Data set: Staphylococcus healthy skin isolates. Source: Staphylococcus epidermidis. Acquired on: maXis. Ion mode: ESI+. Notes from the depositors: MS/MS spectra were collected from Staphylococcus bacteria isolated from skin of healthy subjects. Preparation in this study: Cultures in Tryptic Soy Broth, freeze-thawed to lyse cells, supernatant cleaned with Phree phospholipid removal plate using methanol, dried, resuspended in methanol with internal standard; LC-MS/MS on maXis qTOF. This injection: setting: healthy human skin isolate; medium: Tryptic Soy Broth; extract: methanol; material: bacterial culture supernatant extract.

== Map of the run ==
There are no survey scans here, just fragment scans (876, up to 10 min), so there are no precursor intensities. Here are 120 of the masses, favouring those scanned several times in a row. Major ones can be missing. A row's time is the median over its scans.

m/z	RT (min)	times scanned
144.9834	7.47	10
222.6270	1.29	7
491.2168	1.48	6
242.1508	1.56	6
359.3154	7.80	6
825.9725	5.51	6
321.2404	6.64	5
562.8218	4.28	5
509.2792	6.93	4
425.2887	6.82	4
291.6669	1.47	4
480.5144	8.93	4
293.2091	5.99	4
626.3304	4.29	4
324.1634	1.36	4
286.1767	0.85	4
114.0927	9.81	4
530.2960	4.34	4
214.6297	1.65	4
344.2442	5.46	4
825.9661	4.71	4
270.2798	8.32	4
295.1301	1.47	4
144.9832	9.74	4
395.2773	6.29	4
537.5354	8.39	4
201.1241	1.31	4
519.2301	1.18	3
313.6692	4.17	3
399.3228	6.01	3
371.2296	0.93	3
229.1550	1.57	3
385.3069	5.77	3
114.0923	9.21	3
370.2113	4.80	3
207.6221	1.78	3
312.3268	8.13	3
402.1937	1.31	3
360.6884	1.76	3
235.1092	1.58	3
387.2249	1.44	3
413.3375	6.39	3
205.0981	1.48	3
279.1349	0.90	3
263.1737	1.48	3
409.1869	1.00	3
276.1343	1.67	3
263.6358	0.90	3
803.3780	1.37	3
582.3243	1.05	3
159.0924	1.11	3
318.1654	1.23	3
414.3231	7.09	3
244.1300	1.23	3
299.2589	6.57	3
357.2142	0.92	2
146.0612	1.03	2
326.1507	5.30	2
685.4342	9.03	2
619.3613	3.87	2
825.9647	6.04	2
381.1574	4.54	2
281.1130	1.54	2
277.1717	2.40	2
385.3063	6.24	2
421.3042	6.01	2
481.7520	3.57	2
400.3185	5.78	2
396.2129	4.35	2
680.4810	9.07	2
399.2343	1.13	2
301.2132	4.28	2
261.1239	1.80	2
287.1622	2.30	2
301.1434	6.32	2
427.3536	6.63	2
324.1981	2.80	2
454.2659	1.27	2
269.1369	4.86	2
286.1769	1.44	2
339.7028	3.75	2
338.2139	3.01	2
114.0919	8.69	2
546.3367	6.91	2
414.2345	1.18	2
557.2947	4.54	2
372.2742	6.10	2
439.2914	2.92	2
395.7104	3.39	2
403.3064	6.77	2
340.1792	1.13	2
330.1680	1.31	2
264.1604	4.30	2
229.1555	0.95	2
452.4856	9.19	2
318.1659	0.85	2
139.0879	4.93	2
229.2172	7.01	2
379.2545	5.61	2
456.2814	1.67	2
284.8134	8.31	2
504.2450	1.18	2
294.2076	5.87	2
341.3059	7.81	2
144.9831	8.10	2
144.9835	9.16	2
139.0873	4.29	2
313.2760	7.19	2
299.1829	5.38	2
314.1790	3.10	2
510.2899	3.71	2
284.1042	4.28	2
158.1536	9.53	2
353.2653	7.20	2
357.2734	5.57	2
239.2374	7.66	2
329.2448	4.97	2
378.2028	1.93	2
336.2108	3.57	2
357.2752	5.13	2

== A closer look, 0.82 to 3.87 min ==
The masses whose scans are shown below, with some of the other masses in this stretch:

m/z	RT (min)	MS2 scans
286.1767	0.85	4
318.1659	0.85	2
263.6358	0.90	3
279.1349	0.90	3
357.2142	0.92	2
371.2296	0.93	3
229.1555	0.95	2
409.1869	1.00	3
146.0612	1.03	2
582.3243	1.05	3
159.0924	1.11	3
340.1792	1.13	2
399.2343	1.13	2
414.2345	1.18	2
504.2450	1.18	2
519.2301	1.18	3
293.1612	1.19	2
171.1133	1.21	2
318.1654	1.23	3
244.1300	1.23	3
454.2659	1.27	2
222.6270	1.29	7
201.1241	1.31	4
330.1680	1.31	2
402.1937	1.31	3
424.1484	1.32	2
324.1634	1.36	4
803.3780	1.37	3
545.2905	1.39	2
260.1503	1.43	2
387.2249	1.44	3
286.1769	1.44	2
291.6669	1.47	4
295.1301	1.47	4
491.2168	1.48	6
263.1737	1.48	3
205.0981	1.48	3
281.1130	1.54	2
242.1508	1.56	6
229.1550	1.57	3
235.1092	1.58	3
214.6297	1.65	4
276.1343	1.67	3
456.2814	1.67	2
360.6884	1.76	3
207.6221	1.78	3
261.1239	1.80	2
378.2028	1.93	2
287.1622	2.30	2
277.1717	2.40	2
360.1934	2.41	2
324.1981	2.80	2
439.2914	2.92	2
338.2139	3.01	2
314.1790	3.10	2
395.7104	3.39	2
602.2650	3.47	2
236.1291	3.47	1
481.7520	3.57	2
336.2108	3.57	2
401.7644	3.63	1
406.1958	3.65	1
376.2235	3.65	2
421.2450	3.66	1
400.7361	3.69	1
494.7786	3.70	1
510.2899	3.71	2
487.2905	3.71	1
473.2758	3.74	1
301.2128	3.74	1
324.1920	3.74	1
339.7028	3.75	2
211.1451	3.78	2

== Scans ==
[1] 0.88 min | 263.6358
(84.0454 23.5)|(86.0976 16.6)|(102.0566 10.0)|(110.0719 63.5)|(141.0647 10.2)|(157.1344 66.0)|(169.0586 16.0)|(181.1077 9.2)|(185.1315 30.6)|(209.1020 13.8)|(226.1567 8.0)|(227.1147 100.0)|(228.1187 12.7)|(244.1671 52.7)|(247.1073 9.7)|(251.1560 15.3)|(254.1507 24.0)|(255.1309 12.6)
Unassigned.

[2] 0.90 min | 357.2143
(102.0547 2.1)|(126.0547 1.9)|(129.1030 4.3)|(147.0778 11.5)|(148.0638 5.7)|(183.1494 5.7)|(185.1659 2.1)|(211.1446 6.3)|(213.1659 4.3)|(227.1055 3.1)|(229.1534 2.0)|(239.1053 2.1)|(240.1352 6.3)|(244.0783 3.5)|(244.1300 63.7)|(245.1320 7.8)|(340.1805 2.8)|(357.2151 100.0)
Assigned product ions: 240.1352 C11H18N3O3+, 211.1446 C11H19N2O2+, 183.1494 C10H19N2O+, 147.0778 C5H11N2O3+, 129.1030 C6H13N2O+. Tentatively Ile-Pro-Gln, CCC(C)C(N)C(=O)N1CCCC1C(=O)NC(CCC(N)=O)C(=O)O or a related isomer (C16H28N4O5, [M+H]+). (p = 0.52).
Structure candidates for C16H28N4O5 [M+H]+, most likely first:
- Ile-Pro-Gln, CCC(C)C(N)C(=O)N1CCCC1C(=O)NC(CCC(N)=O)C(=O)O 0.26
- Leu-Pro-Gln, CC(C)CC(N)C(=O)N1CCCC1C(=O)NC(CCC(N)=O)C(=O)O 0.15
- other 0.59

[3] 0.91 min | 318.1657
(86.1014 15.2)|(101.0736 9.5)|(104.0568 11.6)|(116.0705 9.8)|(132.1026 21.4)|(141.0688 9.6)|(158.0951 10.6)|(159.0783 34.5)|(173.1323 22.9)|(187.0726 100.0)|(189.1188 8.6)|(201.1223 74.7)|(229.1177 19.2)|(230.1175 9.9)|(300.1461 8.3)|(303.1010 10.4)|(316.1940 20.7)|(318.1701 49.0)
Ion C13H24N3O6+, likely [M+H]+ of C13H23N3O6; structure open. A better scan would help confirm this. (p = 0.91)

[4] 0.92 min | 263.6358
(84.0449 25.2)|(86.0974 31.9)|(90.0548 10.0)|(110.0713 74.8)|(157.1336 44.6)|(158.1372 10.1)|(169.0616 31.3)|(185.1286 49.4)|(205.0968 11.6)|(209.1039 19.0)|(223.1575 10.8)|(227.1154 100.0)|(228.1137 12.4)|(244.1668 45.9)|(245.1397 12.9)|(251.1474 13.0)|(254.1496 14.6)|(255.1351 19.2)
No confident match or formula.

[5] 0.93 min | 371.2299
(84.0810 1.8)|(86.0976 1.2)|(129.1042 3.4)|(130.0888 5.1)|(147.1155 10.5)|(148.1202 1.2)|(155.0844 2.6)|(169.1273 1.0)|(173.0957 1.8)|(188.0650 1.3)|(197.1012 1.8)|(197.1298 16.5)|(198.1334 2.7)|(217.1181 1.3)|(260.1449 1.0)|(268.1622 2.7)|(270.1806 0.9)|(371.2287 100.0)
Ion C17H31N4O5+, likely [M+H]+ of C17H30N4O5; structure open. A better scan would help confirm this. (p = 0.75).
Structure candidates for C17H30N4O5 [M+H]+, most likely first:
- Pyroglutamylisoleucyllysine, CCC(C)C(NC(=O)C1CCC(=O)N1)C(=O)NC(CCCCN)C(=O)O 0.10
- PyroGlu-Leu-Lys, CC(C)CC(NC(=O)C1CCC(=O)N1)C(=O)NC(CCCCN)C(=O)O 0.09
- other 0.81

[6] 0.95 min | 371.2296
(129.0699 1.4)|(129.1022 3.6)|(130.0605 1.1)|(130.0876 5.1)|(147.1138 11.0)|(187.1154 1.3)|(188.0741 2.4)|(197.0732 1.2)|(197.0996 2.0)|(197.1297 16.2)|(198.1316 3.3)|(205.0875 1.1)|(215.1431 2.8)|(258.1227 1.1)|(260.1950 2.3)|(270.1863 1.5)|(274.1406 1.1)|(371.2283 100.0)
Best ion formula, uncertain: C17H31N4O5+. A better scan would help confirm this. (p = 0.78)

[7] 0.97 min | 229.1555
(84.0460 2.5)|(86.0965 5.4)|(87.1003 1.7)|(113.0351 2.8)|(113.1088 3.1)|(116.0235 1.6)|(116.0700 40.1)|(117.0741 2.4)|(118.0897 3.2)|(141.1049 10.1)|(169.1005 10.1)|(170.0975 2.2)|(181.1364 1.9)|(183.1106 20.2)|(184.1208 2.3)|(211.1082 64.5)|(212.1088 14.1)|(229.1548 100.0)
The ion is C11H21N2O3+. A better scan would help confirm this.

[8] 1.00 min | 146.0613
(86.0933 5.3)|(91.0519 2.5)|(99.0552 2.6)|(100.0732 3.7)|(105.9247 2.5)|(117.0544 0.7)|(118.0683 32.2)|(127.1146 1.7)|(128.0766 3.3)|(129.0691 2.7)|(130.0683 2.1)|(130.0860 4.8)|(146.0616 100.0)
Best ion formula, uncertain: C9H8NO+. A better scan would help confirm this.

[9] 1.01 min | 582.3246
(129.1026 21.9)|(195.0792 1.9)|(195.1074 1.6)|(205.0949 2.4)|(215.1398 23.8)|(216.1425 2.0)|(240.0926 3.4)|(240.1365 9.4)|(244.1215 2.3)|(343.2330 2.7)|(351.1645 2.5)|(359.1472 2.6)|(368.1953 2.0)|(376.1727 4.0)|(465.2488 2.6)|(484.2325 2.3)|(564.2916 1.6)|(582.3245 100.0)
Ion C26H44N7O8+, likely [M+H]+ of C26H43N7O8; structure open. (p = 0.80).
Structure candidates for C26H43N7O8 [M+H]+, most likely first:
- CC(C)C(NC(=O)C1CCCN1C(=O)C(CCCCN)NC(=O)C(CCC(N)=O)NC(=O)C1CCC(=O)N1)C(=O)O (in silico) 0.15
- other 0.85

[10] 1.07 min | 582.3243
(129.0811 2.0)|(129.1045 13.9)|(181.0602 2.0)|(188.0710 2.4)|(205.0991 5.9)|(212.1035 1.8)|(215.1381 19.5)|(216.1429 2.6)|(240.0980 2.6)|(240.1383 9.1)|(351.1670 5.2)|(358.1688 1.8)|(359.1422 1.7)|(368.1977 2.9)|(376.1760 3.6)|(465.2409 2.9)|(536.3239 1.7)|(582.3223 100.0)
Ion C26H44N7O8+, likely [M+H]+ of C26H43N7O8; structure open. A better scan would help confirm this. (p = 0.79).
Structure candidates for C26H43N7O8 [M+H]+, most likely first:
- CC(C)C(NC(=O)C1CCCN1C(=O)C(CCCCN)NC(=O)C(CCC(N)=O)NC(=O)C1CCC(=O)N1)C(=O)O (in silico) 0.11
- other 0.89

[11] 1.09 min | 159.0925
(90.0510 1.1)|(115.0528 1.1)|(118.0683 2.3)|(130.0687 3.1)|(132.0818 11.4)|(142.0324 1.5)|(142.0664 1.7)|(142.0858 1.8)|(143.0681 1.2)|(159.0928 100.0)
Precursor loses NH3 to 142.0664, HCN to 132.0818. Ion C10H11N2+, likely [M+H]+ of C10H10N2; structure open. A better scan would help confirm this. (p = 0.87).
Structure candidates for C10H10N2 [M+H]+, most likely first:
- 1,2,3,4-tetrahydropyrrolo[2,3-b]indole, c1ccc2c3c([nH]c2c1)NCC3 0.23
- 4-(1H-pyridin-4-ylidene)-1H-pyridine, C1=CC(=C2C=CNC=C2)C=CN1 0.06
- 3-(aziridin-2-yl)-1H-indole, c1ccc2c(C3CN3)c[nH]c2c1 0.04
- 1,2,3,4-tetrahydropyrrolo[3,4-b]indole, c1ccc2c3c([nH]c2c1)CNC3 0.04
- 2-(1H-indol-3-yl)ethanimine, N=CCc1c[nH]c2ccccc12 0.03
- other 0.60

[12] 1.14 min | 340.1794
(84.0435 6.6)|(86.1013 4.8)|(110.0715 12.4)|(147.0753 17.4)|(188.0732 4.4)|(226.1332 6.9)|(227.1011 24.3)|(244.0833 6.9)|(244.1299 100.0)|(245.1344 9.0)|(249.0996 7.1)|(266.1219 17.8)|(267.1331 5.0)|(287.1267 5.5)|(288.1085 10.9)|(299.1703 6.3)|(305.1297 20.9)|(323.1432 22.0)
Tentatively Alogliptin, Cn1c(=O)cc(N2CCCC(N)C2)n(Cc2ccccc2C#N)c1=O or a related isomer (C18H21N5O2, [M+H]+). A better scan would help confirm this. (p = 0.55).
Structure candidates for C18H21N5O2 [M+H]+, most likely first:
- Alogliptin, Cn1c(=O)cc(N2CCCC(N)C2)n(Cc2ccccc2C#N)c1=O 0.31
- other 0.69

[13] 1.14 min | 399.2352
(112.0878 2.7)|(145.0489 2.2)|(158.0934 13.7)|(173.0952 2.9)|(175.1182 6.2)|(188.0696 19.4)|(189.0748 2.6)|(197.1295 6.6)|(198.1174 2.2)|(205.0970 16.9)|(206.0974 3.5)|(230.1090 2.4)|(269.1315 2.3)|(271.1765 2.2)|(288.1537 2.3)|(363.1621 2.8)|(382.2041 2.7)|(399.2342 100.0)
Best ion formula, uncertain: C17H31N6O5+. The call may need more than this one scan. (p = 0.60)

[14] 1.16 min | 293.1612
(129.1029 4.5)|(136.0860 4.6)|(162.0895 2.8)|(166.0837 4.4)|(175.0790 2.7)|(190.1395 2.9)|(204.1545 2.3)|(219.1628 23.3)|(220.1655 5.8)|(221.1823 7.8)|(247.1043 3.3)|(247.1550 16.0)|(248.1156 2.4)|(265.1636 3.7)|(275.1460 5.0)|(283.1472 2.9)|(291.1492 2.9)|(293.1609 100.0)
Precursor loses CH2O2 to 247.1550, C2H2O3 to 219.1628. Best ion formula, uncertain: C14H21N4O3+. A better scan would help confirm this.

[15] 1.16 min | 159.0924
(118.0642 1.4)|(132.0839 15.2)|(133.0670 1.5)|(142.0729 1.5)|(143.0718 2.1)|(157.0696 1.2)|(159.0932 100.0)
Ion C10H11N2+, likely [M+H]+ of C10H10N2; structure open.

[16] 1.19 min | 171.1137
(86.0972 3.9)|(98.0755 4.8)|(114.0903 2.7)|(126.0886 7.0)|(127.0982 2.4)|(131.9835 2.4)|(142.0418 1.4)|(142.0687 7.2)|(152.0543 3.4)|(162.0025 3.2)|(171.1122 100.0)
Best ion formula, uncertain: C8H15N2O2+. Possibly formed in the source.

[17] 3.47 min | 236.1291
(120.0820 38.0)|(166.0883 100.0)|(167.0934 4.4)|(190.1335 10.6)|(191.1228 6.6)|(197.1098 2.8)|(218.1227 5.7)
The ion is C13H18NO3+. A better scan would help confirm this. Some main peaks are unassigned, so the spectrum may be mixed.

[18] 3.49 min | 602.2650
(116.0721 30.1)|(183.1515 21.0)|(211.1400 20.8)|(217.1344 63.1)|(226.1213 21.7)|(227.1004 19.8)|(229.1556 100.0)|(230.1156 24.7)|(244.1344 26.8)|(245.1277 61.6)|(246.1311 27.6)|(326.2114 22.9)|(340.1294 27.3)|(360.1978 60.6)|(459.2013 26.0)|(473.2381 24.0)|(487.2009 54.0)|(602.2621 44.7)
Ion C29H40N5O7S+, likely [M+H]+ of C29H39N5O7S; structure open. A better scan would help confirm this. (p = 0.86).
Structure candidates for C29H39N5O7S [M+H]+, most likely first:
- CSCCC(NC(=O)C1CCC(=O)N1)C(=O)N1CCCC1C(=O)NC(Cc1ccccc1)C(=O)N1CCCC1C(=O)O (in silico) 0.12
- other 0.88

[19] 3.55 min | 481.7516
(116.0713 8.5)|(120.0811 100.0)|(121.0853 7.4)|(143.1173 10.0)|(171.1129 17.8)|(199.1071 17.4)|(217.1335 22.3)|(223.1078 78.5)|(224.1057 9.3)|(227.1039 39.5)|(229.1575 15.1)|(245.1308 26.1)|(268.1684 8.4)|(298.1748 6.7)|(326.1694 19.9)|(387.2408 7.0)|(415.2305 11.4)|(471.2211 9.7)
Small ions: 120.0811 C8H10N+, 116.0713 C5H10NO2+.

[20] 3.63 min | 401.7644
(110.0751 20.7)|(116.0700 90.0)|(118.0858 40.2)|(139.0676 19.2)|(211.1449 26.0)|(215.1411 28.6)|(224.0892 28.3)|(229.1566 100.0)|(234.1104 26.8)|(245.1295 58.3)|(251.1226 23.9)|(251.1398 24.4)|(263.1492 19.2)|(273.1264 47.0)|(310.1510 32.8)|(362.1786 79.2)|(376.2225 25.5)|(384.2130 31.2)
Small ions: 118.0858 C5H12NO2+, 116.0700 C5H10NO2+.

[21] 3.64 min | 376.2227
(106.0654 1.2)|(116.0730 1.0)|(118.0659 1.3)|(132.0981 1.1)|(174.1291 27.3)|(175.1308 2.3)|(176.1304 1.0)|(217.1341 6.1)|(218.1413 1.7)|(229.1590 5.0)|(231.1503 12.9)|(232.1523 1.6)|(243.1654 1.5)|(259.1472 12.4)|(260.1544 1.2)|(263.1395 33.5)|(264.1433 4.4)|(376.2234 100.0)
Best ion formula, uncertain: C20H30N3O4+. (p = 0.88)

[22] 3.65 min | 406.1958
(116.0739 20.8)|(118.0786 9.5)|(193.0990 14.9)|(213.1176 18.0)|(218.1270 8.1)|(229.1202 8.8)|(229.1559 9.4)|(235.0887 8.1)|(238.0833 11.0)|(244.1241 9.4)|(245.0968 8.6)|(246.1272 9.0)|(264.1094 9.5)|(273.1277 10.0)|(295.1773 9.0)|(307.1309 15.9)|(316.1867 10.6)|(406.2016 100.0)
Unassigned.

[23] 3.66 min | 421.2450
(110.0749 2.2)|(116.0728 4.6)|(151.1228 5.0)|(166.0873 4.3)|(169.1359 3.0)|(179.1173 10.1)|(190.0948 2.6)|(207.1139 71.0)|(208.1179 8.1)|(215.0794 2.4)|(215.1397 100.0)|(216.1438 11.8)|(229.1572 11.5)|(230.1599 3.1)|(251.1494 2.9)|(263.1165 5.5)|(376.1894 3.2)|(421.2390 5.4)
Ion C21H33N4O5+, likely [M+H]+ of C21H32N4O5; structure open. (p = 0.76) Class: Carboxylic acids and derivatives. A better scan would help confirm this.

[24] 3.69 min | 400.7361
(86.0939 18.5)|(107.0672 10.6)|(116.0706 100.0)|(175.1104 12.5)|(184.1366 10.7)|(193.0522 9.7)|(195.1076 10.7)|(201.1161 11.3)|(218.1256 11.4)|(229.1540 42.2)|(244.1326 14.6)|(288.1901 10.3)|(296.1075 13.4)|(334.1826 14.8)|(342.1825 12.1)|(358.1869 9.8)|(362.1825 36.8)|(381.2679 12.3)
Small ions: 116.0706 C5H10NO2+.

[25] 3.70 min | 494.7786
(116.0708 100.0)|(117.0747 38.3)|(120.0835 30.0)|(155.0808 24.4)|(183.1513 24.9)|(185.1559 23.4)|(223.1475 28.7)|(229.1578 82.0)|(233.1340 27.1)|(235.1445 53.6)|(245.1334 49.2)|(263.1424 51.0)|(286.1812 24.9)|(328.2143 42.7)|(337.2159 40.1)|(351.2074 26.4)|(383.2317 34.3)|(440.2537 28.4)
Small ions: 116.0708 C5H10NO2+.

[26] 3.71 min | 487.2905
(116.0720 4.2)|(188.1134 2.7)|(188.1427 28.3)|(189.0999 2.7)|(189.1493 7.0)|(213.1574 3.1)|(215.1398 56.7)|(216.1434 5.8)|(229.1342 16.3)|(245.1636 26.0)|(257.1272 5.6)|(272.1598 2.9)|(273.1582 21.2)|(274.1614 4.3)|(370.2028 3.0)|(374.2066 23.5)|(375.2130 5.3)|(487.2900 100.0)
Ion C26H39N4O5+, likely [M+H]+ of C26H38N4O5; structure open. (p = 0.75)

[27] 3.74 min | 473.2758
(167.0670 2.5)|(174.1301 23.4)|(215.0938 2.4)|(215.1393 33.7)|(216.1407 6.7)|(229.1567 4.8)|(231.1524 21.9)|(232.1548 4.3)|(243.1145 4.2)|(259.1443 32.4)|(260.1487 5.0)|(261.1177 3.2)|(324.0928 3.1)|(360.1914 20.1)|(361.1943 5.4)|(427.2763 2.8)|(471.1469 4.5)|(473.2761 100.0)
Best ion formula, uncertain: C25H37N4O5+. A better scan would help confirm this. (p = 0.76)

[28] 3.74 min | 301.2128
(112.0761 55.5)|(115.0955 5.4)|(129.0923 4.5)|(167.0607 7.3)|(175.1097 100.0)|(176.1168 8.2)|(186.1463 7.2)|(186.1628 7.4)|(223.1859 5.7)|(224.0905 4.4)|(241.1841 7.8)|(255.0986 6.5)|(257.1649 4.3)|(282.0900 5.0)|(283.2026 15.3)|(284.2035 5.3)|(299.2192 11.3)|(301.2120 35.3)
Precursor loses H2O to 283.2026. Best ion formula, uncertain: C15H29N2O4+. A better scan would help confirm this. (p = 0.82)

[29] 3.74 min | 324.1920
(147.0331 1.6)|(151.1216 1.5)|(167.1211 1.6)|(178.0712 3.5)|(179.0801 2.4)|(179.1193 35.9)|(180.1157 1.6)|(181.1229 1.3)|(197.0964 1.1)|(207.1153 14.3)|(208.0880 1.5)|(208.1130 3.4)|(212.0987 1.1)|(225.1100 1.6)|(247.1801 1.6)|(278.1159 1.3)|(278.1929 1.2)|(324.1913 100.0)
Fragment formulas: 208.1130 C15H14N+, 179.1193 C10H15N2O+, 179.0801 C9H11N2O2+. Ion C16H26N3O4+, likely [M+H]+ of C16H25N3O4; structure open. (p = 0.74)

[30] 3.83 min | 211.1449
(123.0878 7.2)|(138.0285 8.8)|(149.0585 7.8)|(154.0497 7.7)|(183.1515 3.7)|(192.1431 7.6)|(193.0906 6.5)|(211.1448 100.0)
Precursor loses CO to 183.1515. The ion is C11H19N2O2+. A better scan would help confirm this.

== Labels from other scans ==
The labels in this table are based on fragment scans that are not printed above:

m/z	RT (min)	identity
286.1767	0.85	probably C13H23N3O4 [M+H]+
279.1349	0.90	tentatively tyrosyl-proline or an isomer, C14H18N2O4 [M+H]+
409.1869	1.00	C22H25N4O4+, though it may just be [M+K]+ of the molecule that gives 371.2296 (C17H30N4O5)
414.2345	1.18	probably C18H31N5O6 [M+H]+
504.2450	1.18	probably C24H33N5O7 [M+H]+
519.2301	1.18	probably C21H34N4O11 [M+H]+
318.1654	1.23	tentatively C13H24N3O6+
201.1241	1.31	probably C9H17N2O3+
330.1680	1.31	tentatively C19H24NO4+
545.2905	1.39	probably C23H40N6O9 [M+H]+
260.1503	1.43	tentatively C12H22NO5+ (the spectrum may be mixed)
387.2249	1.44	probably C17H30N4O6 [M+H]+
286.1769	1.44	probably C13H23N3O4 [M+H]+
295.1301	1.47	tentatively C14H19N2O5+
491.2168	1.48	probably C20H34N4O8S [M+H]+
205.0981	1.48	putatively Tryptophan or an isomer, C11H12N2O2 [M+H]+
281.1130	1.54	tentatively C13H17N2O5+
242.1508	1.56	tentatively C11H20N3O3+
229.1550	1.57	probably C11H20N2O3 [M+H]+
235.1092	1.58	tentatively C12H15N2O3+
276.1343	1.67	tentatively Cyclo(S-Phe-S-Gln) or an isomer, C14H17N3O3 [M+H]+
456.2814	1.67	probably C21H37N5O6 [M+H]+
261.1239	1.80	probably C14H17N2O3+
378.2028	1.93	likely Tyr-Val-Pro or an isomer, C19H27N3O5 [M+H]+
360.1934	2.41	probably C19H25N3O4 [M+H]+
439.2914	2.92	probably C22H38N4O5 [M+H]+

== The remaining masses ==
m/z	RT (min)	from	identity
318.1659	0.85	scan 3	probably C13H23N3O6 [M+H]+
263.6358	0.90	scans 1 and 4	unknown
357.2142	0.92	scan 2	tentatively Ile-Pro-Gln or an isomer, C16H28N4O5 [M+H]+
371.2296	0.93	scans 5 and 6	probably C17H30N4O5 [M+H]+
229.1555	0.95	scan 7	probably C11H21N2O3+
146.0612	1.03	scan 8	tentatively C9H8NO+
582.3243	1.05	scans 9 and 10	probably C26H43N7O8 [M+H]+
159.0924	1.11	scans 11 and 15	probably C10H10N2 [M+H]+
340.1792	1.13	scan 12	tentatively Alogliptin or an isomer, C18H21N5O2 [M+H]+
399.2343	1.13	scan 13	tentatively C17H31N6O5+
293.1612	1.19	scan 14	tentatively C14H21N4O3+
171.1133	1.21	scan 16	tentatively C8H15N2O2+
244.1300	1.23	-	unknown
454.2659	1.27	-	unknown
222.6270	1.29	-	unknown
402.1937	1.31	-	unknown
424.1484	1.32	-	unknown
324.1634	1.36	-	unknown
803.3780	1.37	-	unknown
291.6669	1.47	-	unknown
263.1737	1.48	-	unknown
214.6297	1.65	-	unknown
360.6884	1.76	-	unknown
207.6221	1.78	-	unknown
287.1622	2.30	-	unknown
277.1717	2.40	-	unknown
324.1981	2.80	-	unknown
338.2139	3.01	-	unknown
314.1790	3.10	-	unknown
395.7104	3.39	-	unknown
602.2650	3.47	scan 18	probably C29H39N5O7S [M+H]+
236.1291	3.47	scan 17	probably C13H18NO3+ (the spectrum may be mixed)
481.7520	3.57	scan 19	unknown
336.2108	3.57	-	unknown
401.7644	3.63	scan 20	unknown
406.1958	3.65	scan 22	unknown
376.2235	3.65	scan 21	tentatively C20H30N3O4+
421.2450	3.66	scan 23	probably C21H32N4O5 [M+H]+
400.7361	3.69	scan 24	unknown
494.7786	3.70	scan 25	unknown
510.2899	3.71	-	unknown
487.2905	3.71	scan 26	probably C26H38N4O5 [M+H]+
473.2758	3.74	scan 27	tentatively C25H37N4O5+
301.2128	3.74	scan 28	tentatively C15H29N2O4+
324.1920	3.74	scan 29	probably C16H25N3O4 [M+H]+
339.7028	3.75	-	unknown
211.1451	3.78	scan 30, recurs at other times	probably C11H19N2O2+ (perhaps background, or a peak's tail)